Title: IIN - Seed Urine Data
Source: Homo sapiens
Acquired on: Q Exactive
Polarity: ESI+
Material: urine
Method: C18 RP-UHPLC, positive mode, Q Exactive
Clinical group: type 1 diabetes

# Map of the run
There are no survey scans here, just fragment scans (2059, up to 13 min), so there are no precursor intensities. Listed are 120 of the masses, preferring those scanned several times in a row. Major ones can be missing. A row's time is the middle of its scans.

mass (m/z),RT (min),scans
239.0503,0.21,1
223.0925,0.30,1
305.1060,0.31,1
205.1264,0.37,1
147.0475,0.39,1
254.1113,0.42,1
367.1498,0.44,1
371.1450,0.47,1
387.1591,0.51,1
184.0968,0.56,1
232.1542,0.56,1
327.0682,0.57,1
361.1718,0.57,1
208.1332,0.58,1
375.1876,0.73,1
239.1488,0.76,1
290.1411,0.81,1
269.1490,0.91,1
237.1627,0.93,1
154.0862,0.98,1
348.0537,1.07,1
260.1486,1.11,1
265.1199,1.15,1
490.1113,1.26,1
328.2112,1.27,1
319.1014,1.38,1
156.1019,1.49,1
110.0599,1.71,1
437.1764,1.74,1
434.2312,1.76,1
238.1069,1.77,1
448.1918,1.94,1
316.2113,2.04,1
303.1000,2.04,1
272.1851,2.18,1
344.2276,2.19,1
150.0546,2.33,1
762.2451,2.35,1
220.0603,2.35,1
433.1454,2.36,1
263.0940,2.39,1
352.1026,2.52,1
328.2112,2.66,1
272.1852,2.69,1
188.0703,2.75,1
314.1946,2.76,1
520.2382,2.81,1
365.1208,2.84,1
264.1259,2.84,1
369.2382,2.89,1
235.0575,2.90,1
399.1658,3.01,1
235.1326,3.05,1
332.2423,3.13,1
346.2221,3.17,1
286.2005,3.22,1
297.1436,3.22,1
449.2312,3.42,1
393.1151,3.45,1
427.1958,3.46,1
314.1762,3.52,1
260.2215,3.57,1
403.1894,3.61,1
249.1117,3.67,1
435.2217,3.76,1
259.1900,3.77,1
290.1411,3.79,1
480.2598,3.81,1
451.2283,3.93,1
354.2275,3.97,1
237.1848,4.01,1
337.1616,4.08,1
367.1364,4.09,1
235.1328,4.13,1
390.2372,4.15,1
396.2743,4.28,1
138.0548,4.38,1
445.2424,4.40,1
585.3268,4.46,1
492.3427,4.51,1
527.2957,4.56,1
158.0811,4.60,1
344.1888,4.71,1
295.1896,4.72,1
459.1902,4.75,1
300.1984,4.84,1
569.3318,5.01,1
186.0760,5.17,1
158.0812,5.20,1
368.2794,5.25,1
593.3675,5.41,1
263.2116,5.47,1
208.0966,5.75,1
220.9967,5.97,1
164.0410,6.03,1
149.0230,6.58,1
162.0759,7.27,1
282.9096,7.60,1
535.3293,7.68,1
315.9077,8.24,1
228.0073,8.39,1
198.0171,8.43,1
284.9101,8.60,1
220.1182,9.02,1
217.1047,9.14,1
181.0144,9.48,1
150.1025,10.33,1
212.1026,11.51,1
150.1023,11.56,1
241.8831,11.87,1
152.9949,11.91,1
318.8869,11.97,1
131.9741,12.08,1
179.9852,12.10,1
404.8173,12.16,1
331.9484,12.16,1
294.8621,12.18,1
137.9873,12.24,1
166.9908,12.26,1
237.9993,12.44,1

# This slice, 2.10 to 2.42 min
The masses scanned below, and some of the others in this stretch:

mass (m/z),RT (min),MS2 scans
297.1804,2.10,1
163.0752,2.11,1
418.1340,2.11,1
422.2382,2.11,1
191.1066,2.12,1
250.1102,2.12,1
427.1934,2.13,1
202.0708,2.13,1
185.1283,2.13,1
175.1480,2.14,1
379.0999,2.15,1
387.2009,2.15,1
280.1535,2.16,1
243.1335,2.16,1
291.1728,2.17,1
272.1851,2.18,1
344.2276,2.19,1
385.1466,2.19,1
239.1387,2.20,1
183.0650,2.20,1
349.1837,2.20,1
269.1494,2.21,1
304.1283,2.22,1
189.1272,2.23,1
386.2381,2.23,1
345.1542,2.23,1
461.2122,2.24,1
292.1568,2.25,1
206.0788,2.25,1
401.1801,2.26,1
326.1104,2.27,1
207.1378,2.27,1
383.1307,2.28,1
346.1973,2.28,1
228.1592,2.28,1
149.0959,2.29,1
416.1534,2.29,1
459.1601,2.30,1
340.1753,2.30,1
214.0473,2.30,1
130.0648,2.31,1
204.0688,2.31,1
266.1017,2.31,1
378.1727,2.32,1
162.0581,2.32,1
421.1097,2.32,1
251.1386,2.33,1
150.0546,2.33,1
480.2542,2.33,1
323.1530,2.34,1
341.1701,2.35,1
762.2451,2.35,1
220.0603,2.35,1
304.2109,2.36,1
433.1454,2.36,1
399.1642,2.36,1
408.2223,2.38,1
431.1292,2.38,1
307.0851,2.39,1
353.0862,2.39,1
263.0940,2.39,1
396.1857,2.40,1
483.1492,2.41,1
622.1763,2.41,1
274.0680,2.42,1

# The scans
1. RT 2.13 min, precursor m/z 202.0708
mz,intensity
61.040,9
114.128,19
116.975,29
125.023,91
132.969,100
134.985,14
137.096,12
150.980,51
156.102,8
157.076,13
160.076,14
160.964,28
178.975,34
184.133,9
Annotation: Best ion formula, uncertain: C8H12NO5+. A better scan would help confirm this. Much of the strong signal is not assigned to this ion.

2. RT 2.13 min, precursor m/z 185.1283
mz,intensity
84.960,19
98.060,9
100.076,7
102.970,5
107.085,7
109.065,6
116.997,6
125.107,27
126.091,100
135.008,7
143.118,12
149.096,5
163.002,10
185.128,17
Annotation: Ion C9H17N2O2+, likely [M+H]+ of C9H16N2O2; structure open. Estimated probability 0.75.
Peaks: 185.128 C9H17N2O2+ (precursor); 143.118 C7H15N2O+ loss of C2H2O; 126.091 C7H12NO+ loss of C2H5NO; 125.107 C7H13N2+ loss of C2H4O2; 109.065 C7H9O+ loss of C2H8N2O; 107.085 C8H11+ loss of CH6N2O2; 100.076 C5H10NO+ loss of C4H7NO; 98.060 C5H8NO+ loss of C4H9NO
Structure candidates for C9H16N2O2 [M+H]+, most likely first: 46% N-[3-(2-oxopyrrolidin-1-yl)propyl]acetamide, CC(=O)NCCCN1CCCC1=O; 54% none of these

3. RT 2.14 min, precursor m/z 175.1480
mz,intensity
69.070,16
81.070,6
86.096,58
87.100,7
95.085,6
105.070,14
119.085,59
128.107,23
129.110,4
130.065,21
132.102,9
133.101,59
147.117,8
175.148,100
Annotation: Mass differences fit C2H4 to 147.117, C3H6 to 133.101, C4H8 to 119.085. Small ions: 147.117 C11H15+, 133.101 C10H13+, 119.085 C9H11+, 105.070 C8H9+, 95.085 C7H11+, 81.070 C6H9+, 69.070 C5H9+.

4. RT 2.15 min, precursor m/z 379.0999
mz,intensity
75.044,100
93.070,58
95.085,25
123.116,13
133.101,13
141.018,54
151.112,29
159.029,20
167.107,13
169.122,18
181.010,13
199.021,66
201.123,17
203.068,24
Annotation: Mass differences fit C6H8O6 to 203.068. Small ions: 151.112 C10H15O+, 133.101 C10H13+, 123.116 C9H15+, 95.085 C7H11+, 93.070 C7H9+, 75.044 C3H7O2+.

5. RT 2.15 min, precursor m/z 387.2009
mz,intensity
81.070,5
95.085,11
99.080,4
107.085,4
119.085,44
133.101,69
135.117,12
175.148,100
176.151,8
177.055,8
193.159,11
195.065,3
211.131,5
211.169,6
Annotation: Ion C19H31O8+, likely [M+H]+ of C19H30O8; structure open. Estimated probability 0.83.
Peaks: 211.169 C13H23O2+ loss of C6H8O6; 193.159 C13H21O+ loss of C6H10O7; 177.055 C10H9O3+; 175.148 C13H19+; 135.117 C10H15+; 133.101 C10H13+; 119.085 C9H11+; 107.085 C8H11+; 99.080 C6H11O+; 95.085 C7H11+; 81.070 C6H9+

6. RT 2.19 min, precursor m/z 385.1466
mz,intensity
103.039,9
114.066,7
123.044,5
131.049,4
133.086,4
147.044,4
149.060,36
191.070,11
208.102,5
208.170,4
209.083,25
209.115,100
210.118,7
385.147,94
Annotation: Ion C16H26NaO9+, likely [M+Na]+ of C16H26O9; structure open. Estimated probability 0.85.
Peaks: 385.147 C16H26NaO9+ (precursor); 209.115 C10H18NaO3+ loss of C6H8O6; 191.070 C11H11O3+; 149.060 C9H9O2+; 133.086 C6H13O3+; 123.044 C7H7O2+; 103.039 C4H7O3+

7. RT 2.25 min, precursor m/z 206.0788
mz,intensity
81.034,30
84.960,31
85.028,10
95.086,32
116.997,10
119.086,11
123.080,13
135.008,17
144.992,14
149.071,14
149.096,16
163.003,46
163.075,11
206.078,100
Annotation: Ion formula C9H13NNaO3+; adduct and structure open. This ion alone may not settle the call.

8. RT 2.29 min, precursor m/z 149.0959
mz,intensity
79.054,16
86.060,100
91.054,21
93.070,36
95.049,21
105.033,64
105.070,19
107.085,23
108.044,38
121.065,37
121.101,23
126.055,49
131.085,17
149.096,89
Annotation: Ion formula C10H13O+; adduct and structure open. Estimated probability 1.00.
Peaks: 149.096 C10H13O+ (precursor); 131.085 C10H11+ loss of H2O; 121.101 C9H13+ loss of CO; 121.065 C8H9O+ loss of C2H4; 107.085 C8H11+ loss of C2H2O; 105.070 C8H9+ loss of C2H4O; 105.033 C7H5O+ loss of C3H8; 95.049 C6H7O+ loss of C4H6; 93.070 C7H9+ loss of C3H4O; 91.054 C7H7+ loss of C3H6O; 79.054 C6H7+ loss of C4H6O

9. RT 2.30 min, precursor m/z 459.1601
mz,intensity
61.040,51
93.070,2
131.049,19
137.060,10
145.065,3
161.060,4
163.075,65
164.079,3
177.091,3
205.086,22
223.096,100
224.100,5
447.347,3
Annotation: Ranked ion formulas (unconfirmed): C19H27N2O11+ 0.65. The first would be C19H26N2O11 as [M+H]+. Assuming C19H27N2O11+: fragment formulas: 223.096 C12H15O4+, 205.086 C12H13O3+, 163.075 C10H11O2+, 137.060 C8H9O2+, 131.049 C9H7O+.

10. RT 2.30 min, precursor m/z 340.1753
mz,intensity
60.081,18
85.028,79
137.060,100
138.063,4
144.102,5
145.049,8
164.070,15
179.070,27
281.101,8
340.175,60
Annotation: Ion C17H26NO6+, likely [M+H]+ of C17H25NO6; structure open. Estimated probability 0.87. Class: Fatty Acyls.
Peaks: 340.175 C17H26NO6+ (precursor); 281.101 C14H17O6+ loss of C3H9N; 179.070 C10H11O3+ loss of C7H15NO3; 164.070 C9H10NO2+ loss of C8H16O4; 145.049 C6H9O4+ loss of C11H17NO2; 144.102 C7H14NO2+ loss of C10H12O4; 137.060 C8H9O2+; 85.028 C4H5O2+; 60.081 C3H10N+
Structure candidates for C17H25NO6 [M+H]+, most likely first: 16% COc1cc(CCC(=O)OC(CC(=O)[O-])C[N+](C)(C)C)ccc1O (in silico); 84% none of these

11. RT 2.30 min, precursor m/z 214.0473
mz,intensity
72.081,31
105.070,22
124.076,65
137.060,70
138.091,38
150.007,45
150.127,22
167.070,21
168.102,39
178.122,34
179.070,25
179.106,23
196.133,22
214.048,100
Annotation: Best ion formula, uncertain: C10H9NNaO3+. This ion alone may not settle the call.

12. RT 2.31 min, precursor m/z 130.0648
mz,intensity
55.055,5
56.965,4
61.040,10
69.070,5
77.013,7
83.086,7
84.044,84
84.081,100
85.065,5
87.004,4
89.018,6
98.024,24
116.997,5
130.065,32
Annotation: Best ion formula, uncertain: C9H8N+. Possibly formed in the source. Much of the strong signal is not assigned to this ion.

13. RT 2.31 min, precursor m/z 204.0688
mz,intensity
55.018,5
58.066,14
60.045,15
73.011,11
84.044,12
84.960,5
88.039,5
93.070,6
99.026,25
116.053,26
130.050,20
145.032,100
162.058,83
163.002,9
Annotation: Ion formula C8H14NO3S+; adduct and structure open. Estimated probability 1.00. Class: Carboxylic acids and derivatives.
Peaks: 162.058 C6H12NO2S+ loss of C2H2O; 145.032 C6H9O2S+ loss of C2H5NO; 130.050 C5H8NO3+ loss of C3H6S; 116.053 C5H10NS+ loss of C3H4O3; 99.026 C5H7S+ loss of C3H7NO3; 93.070 C7H9+ loss of CH5NO3S; 88.039 C3H6NO2+ loss of C5H8OS; 84.044 C4H6NO+ loss of C4H8O2S; 73.011 C3H5S+ loss of C5H9NO3; 60.045 C2H6NO+ loss of C6H8O2S; 58.066 C3H8N+ loss of C5H6O3S; 55.018 C3H3O+ loss of C5H11NO2S

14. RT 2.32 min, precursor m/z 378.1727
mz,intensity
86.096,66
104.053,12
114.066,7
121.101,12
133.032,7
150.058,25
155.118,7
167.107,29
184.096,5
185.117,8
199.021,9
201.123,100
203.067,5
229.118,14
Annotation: Small ions: 155.118 C8H15N2O+, 121.101 C9H13+, 114.066 C4H8N3O+, 86.096 C5H12N+. Possible markers: 86.096 (leucine or isoleucine immonium).

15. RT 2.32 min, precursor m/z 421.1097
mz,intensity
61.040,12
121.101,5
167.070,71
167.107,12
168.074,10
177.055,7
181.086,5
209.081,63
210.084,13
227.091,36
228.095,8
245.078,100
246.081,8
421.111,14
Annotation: Ion C18H22NaO10+, likely [M+Na]+ of C18H22O10; structure open. Estimated probability 0.80.
Peaks: 421.111 C18H22NaO10+ (precursor); 245.078 C12H14NaO4+ loss of C6H8O6; 227.091 C11H15O5+ loss of C7H7NaO5; 209.081 C11H13O4+; 181.086 C10H13O3+; 177.055 C10H9O3+; 167.107 C10H15O2+; 167.070 C9H11O3+; 121.101 C9H13+

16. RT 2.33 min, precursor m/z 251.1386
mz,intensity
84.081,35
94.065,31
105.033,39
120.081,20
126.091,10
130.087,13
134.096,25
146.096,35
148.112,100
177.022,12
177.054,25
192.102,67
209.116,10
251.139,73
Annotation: Ion formula C13H19N2O3+; adduct and structure open. Estimated probability 0.96.
Peaks: 251.139 C13H19N2O3+ (precursor); 192.102 C11H14NO2+ loss of C2H5NO; 177.054 C10H9O3+ loss of C3H10N2; 148.112 C10H14N+ loss of C3H5NO3; 146.096 C10H12N+ loss of C3H7NO3; 134.096 C9H12N+ loss of C4H7NO3; 130.087 C6H12NO2+ loss of C7H7NO; 126.091 C7H12NO+ loss of C6H7NO2; 120.081 C8H10N+ loss of C5H9NO3; 105.033 C7H5O+ loss of C6H14N2O2; 94.065 C6H8N+ loss of C7H11NO3; 84.081 C5H10N+ loss of C8H9NO3

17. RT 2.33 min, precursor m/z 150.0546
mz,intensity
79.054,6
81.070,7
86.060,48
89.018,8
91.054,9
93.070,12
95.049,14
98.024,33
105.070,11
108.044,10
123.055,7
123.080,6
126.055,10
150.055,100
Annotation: Best ion formula, uncertain: C8H8NO2+.

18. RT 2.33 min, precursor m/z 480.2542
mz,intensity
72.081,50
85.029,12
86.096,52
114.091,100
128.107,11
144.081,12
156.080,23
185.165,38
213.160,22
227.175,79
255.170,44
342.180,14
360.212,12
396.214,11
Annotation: Ion C20H38N3O10+, likely [M+H]+ of C20H37N3O10; structure open. Estimated probability 0.89.
Peaks: 396.214 C19H30N3O6+; 360.212 C16H30N3O6+ loss of C4H8O4; 342.180 C16H26N2O6+•; 255.170 C13H23N2O3+; 227.175 C12H23N2O2+; 213.160 C11H21N2O2+; 185.165 C10H21N2O+; 156.080 C11H10N+; 144.081 C10H10N+; 128.107 C7H14NO+; 114.091 C6H12NO+; 86.096 C5H12N+; 85.029 C4H5O2+; 72.081 C4H10N+

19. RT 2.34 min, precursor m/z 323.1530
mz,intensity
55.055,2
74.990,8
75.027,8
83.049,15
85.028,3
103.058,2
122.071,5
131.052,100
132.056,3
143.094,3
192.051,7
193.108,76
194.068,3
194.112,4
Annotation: Ranked ion formulas (unconfirmed): C15H23N4O2S+ 0.29. Small ions: 122.071 C6H8N3+, 83.049 C5H7O+.

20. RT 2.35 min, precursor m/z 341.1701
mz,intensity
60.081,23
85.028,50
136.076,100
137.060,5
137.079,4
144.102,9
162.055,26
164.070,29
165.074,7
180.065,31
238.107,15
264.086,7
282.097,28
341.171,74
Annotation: Best ion formula, uncertain: C16H25N2O6+. Estimated probability 0.66.
Peaks: 341.171 C16H25N2O6+ (precursor); 282.097 C13H16NO6+ loss of C3H9N; 264.086 C13H14NO5+; 238.107 C12H16NO4+ loss of C4H9NO2; 180.065 C9H10NO3+ loss of C7H15NO3; 164.070 C9H10NO2+ loss of C7H15NO4; 162.055 C9H8NO2+ loss of C7H17NO4; 144.102 C7H14NO2+ loss of C9H11NO4; 137.060 C8H9O2+; 136.076 C8H10NO+; 85.028 C4H5O2+; 60.081 C3H10N+

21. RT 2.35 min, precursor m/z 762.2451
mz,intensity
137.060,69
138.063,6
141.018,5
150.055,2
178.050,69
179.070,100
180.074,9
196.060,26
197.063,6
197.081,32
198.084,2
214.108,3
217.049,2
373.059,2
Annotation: Best ion formula, uncertain: C32H44NO20+. Estimated probability 0.76.
Peaks: 197.081 C10H13O4+; 196.060 C9H10NO4+; 179.070 C10H11O3+; 178.050 C9H8NO3+; 141.018 C6H5O4+; 137.060 C8H9O2+

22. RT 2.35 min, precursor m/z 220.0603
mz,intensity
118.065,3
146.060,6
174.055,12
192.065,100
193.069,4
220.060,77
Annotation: Tentatively 4-hydroxy-8-methoxyquinoline-2-carboxylic acid, COc1cccc2c(O)cc(C(=O)O)nc12 (C11H9NO4, [M+H]+). Estimated probability 0.56. Class: Quinolines and derivatives.
Peaks: 220.060 C11H10NO4+ (precursor); 192.065 C10H10NO3+ loss of CO; 174.055 C10H8NO2+ loss of CH2O2; 146.060 C9H8NO+ loss of C2H2O3
Structure candidates for C11H9NO4 [M+H]+, most likely first: 56% 4-hydroxy-8-methoxyquinoline-2-carboxylic acid, COc1cccc2c(O)cc(C(=O)O)nc12; 44% none of these

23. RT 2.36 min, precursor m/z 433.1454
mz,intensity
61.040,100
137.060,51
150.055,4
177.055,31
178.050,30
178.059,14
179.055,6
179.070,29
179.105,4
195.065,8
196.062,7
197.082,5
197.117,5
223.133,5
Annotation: No confident match or formula.

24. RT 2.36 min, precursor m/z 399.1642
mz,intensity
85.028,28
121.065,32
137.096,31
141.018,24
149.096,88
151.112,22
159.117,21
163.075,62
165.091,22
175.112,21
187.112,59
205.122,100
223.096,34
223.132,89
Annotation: Ion C19H27O9+, likely [M+H]+ of C19H26O9; structure open. Estimated probability 0.73.
Peaks: 223.132 C13H19O3+ loss of C6H8O6; 223.096 C12H15O4+ loss of C7H12O5; 205.122 C13H17O2+ loss of C6H10O7; 187.112 C13H15O+; 175.112 C12H15O+; 165.091 C10H13O2+; 163.075 C10H11O2+; 159.117 C12H15+; 151.112 C10H15O+; 149.096 C10H13O+; 141.018 C6H5O4+; 137.096 C9H13O+; 121.065 C8H9O+; 85.028 C4H5O2+

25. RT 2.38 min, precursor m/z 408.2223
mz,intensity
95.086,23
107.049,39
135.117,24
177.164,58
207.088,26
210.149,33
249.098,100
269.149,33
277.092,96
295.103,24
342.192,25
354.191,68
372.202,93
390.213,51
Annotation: Ion C18H34NO9+, likely [M+H]+ of C18H33NO9; structure open. A better scan would help confirm this. Estimated probability 0.72.
Peaks: 390.213 C18H32NO8+ loss of H2O; 372.202 C18H30NO7+ loss of 2 H2O; 354.191 C18H28NO6+ loss of 3 H2O; 342.192 C17H28NO6+; 295.103 C11H19O9+ loss of C7H15N; 277.092 C11H17O8+ loss of C7H17NO; 249.098 C10H17O7+ loss of C8H17NO2; 210.149 C12H20NO2+ loss of C6H14O7; 207.088 C11H13NO3+•; 177.164 C13H21+; 135.117 C10H15+; 107.049 C7H7O+; 95.086 C7H11+

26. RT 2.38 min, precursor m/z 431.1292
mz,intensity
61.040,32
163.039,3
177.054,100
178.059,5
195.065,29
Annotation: Ranked ion formulas (unconfirmed): C17H23N2O11+ 0.73. The first would be C17H22N2O11 as [M+H]+. Assuming C17H23N2O11+: fragment formulas: 195.065 C10H11O4+, 177.054 C10H9O3+.

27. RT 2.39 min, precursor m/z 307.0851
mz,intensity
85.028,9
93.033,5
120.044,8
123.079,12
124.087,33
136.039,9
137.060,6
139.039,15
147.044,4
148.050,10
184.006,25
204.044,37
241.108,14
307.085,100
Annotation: [M+H]+ of C13H14N4O3S, probably Cc1cc(C)nc(NS(=O)(=O)c2ccc(NC=O)cc2)n1. Estimated probability 0.71. Class: Benzene and substituted derivatives.
Peaks: 307.085 C13H15N4O3S+ (precursor); 241.108 C13H13N4O+ loss of H2O2S; 204.044 C6H10N3O3S+ loss of C7H5N; 184.006 C7H6NO3S+ (piece *S(=O)(=O)c1ccc(NC=O)cc1); 148.050 C7H6N3O+ loss of C6H9NO2S; 147.044 C9H7O2+ loss of C4H8N4OS; 139.039 C7H7O3+ loss of C6H8N4S; 137.060 C8H9O2+ loss of C5H6N4OS; 136.039 C7H6NO2+ loss of C6H9N3OS; 124.087 C6H10N3+ (piece *Nc1nc(C)cc(C)n1); 123.079 C6H9N3+•; 120.044 C7H6NO+ (piece *c1ccc(NC=O)cc1); 93.033 C6H5O+; 85.028 C4H5O2+
Structure candidates for C13H14N4O3S [M+H]+, most likely first: 71% Cc1cc(C)nc(NS(=O)(=O)c2ccc(NC=O)cc2)n1; 29% none of these

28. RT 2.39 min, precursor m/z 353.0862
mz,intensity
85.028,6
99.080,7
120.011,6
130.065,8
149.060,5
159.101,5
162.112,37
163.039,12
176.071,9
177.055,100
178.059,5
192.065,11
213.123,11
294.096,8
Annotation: Ion formula C16H17O9+; adduct and structure open. Estimated probability 0.96.
Peaks: 177.055 C10H9O3+ loss of C6H8O6; 163.039 C9H7O3+ loss of C7H10O6; 149.060 C9H9O2+; 99.080 C6H11O+; 85.028 C4H5O2+

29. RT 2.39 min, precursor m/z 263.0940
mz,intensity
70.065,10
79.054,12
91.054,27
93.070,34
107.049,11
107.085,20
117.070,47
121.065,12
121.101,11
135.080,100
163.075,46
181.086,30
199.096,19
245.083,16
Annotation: Ranked ion formulas (unconfirmed): C14H16ClN2O+ 0.70. The first would be C14H15ClN2O as [M+H]+. Assuming C14H16ClN2O+: assigned ions: 245.083 C14H14ClN2+, 135.080 C9H11O+, 121.101 C9H13+, 121.065 C8H9O+, 117.070 C9H9+, 107.085 C8H11+, 107.049 C7H7O+, 93.070 C7H9+, 91.054 C7H7+, 79.054 C6H7+, 70.065 C4H8N+. Mass differences fit H2O to 245.083.

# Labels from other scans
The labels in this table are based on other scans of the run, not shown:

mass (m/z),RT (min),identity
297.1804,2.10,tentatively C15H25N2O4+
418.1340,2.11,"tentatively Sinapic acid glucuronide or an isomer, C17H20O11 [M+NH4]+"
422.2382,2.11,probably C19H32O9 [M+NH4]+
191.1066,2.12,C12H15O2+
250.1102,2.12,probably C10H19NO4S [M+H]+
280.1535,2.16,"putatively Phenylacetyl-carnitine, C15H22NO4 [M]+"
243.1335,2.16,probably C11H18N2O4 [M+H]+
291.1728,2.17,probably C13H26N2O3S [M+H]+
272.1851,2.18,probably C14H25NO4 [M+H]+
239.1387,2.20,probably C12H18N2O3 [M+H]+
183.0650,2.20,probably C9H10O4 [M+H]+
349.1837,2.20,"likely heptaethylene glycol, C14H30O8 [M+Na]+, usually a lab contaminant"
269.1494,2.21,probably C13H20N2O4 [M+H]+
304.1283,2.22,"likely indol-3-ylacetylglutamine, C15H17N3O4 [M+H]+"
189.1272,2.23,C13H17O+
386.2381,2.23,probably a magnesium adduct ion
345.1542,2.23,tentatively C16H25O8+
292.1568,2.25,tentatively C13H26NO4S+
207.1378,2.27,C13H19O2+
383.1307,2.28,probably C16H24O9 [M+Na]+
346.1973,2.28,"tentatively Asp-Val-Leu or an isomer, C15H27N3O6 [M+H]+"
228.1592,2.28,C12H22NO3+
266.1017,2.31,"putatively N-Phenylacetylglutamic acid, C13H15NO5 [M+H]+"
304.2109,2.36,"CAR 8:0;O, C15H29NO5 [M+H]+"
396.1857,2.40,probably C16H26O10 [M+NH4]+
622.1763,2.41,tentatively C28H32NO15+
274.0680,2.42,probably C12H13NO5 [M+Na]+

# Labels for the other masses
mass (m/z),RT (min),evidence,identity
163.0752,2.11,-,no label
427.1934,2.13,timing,probably [M+Na]+ of the molecule that gives 422.2382 (C19H32O9)
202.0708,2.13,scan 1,tentatively C8H12NO5+ (the spectrum may be mixed)
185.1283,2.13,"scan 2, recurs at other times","probably C9H16N2O2 [M+H]+ (perhaps background, or a peak's tail)"
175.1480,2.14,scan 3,no label
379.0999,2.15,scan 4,no label
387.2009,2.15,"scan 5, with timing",probably [M+H-H2O]+ of the molecule that gives 422.2382 (C19H32O9)
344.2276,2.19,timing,"probably [M+NH4]+ of the molecule that gives 349.1837 (likely heptaethylene glycol), usually a lab contaminant"
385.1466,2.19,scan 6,probably C16H26O9 [M+Na]+
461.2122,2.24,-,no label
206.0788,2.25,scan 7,probably C9H13NNaO3+
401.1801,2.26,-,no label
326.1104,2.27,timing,probably [M+Na]+ of the molecule that gives 304.1283 (likely indol-3-ylacetylglutamine)
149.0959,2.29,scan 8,C10H13O+
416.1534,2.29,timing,probably [M+NH4]+ of the molecule that gives 421.1097 (C18H22O10)
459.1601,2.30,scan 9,no label
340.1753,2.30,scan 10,probably C17H25NO6 [M+H]+
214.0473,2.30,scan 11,tentatively C10H9NNaO3+
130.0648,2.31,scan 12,tentatively C9H8N+ (the spectrum may be mixed)
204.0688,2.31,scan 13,C8H14NO3S+
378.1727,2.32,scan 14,no label
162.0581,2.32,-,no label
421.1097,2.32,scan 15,probably C18H22O10 [M+Na]+
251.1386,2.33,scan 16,C13H19N2O3+
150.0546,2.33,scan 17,tentatively C8H8NO2+
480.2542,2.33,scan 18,probably C20H37N3O10 [M+H]+
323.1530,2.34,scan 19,no label
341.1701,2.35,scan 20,tentatively C16H25N2O6+
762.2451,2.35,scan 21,tentatively C32H44NO20+
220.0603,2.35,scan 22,"tentatively 4-hydroxy-8-methoxyquinoline-2-carboxylic acid, C11H9NO4 [M+H]+"
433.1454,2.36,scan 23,no label
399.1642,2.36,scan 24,probably C19H26O9 [M+H]+
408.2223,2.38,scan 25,probably C18H33NO9 [M+H]+
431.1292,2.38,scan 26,no label
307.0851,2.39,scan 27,"likely Cc1cc(C)nc(NS(=O)(=O)c2ccc(NC=O)cc2)n1, C13H14N4O3S [M+H]+"
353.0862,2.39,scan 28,C16H17O9+
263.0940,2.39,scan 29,no label
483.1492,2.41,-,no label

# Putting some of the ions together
- At 2.11 min, 3 masses probably come from one molecule, C19H32O9: 422.2382 [M+NH4]+, 427.1934 [M+Na]+ and 387.2009 [M+H-H2O]+.
- At 2.20 min, 2 masses probably come from one molecule, likely heptaethylene glycol (C14H30O8), usually a lab contaminant: 349.1837 [M+Na]+ and 344.2276 [M+NH4]+.
- At 2.22 min, 2 masses probably come from one molecule, likely indol-3-ylacetylglutamine (C15H17N3O4): 304.1283 [M+H]+ and 326.1104 [M+Na]+.
- At 2.32 min, 2 masses probably come from one molecule, C18H22O10: 421.1097 [M+Na]+ and 416.1534 [M+NH4]+.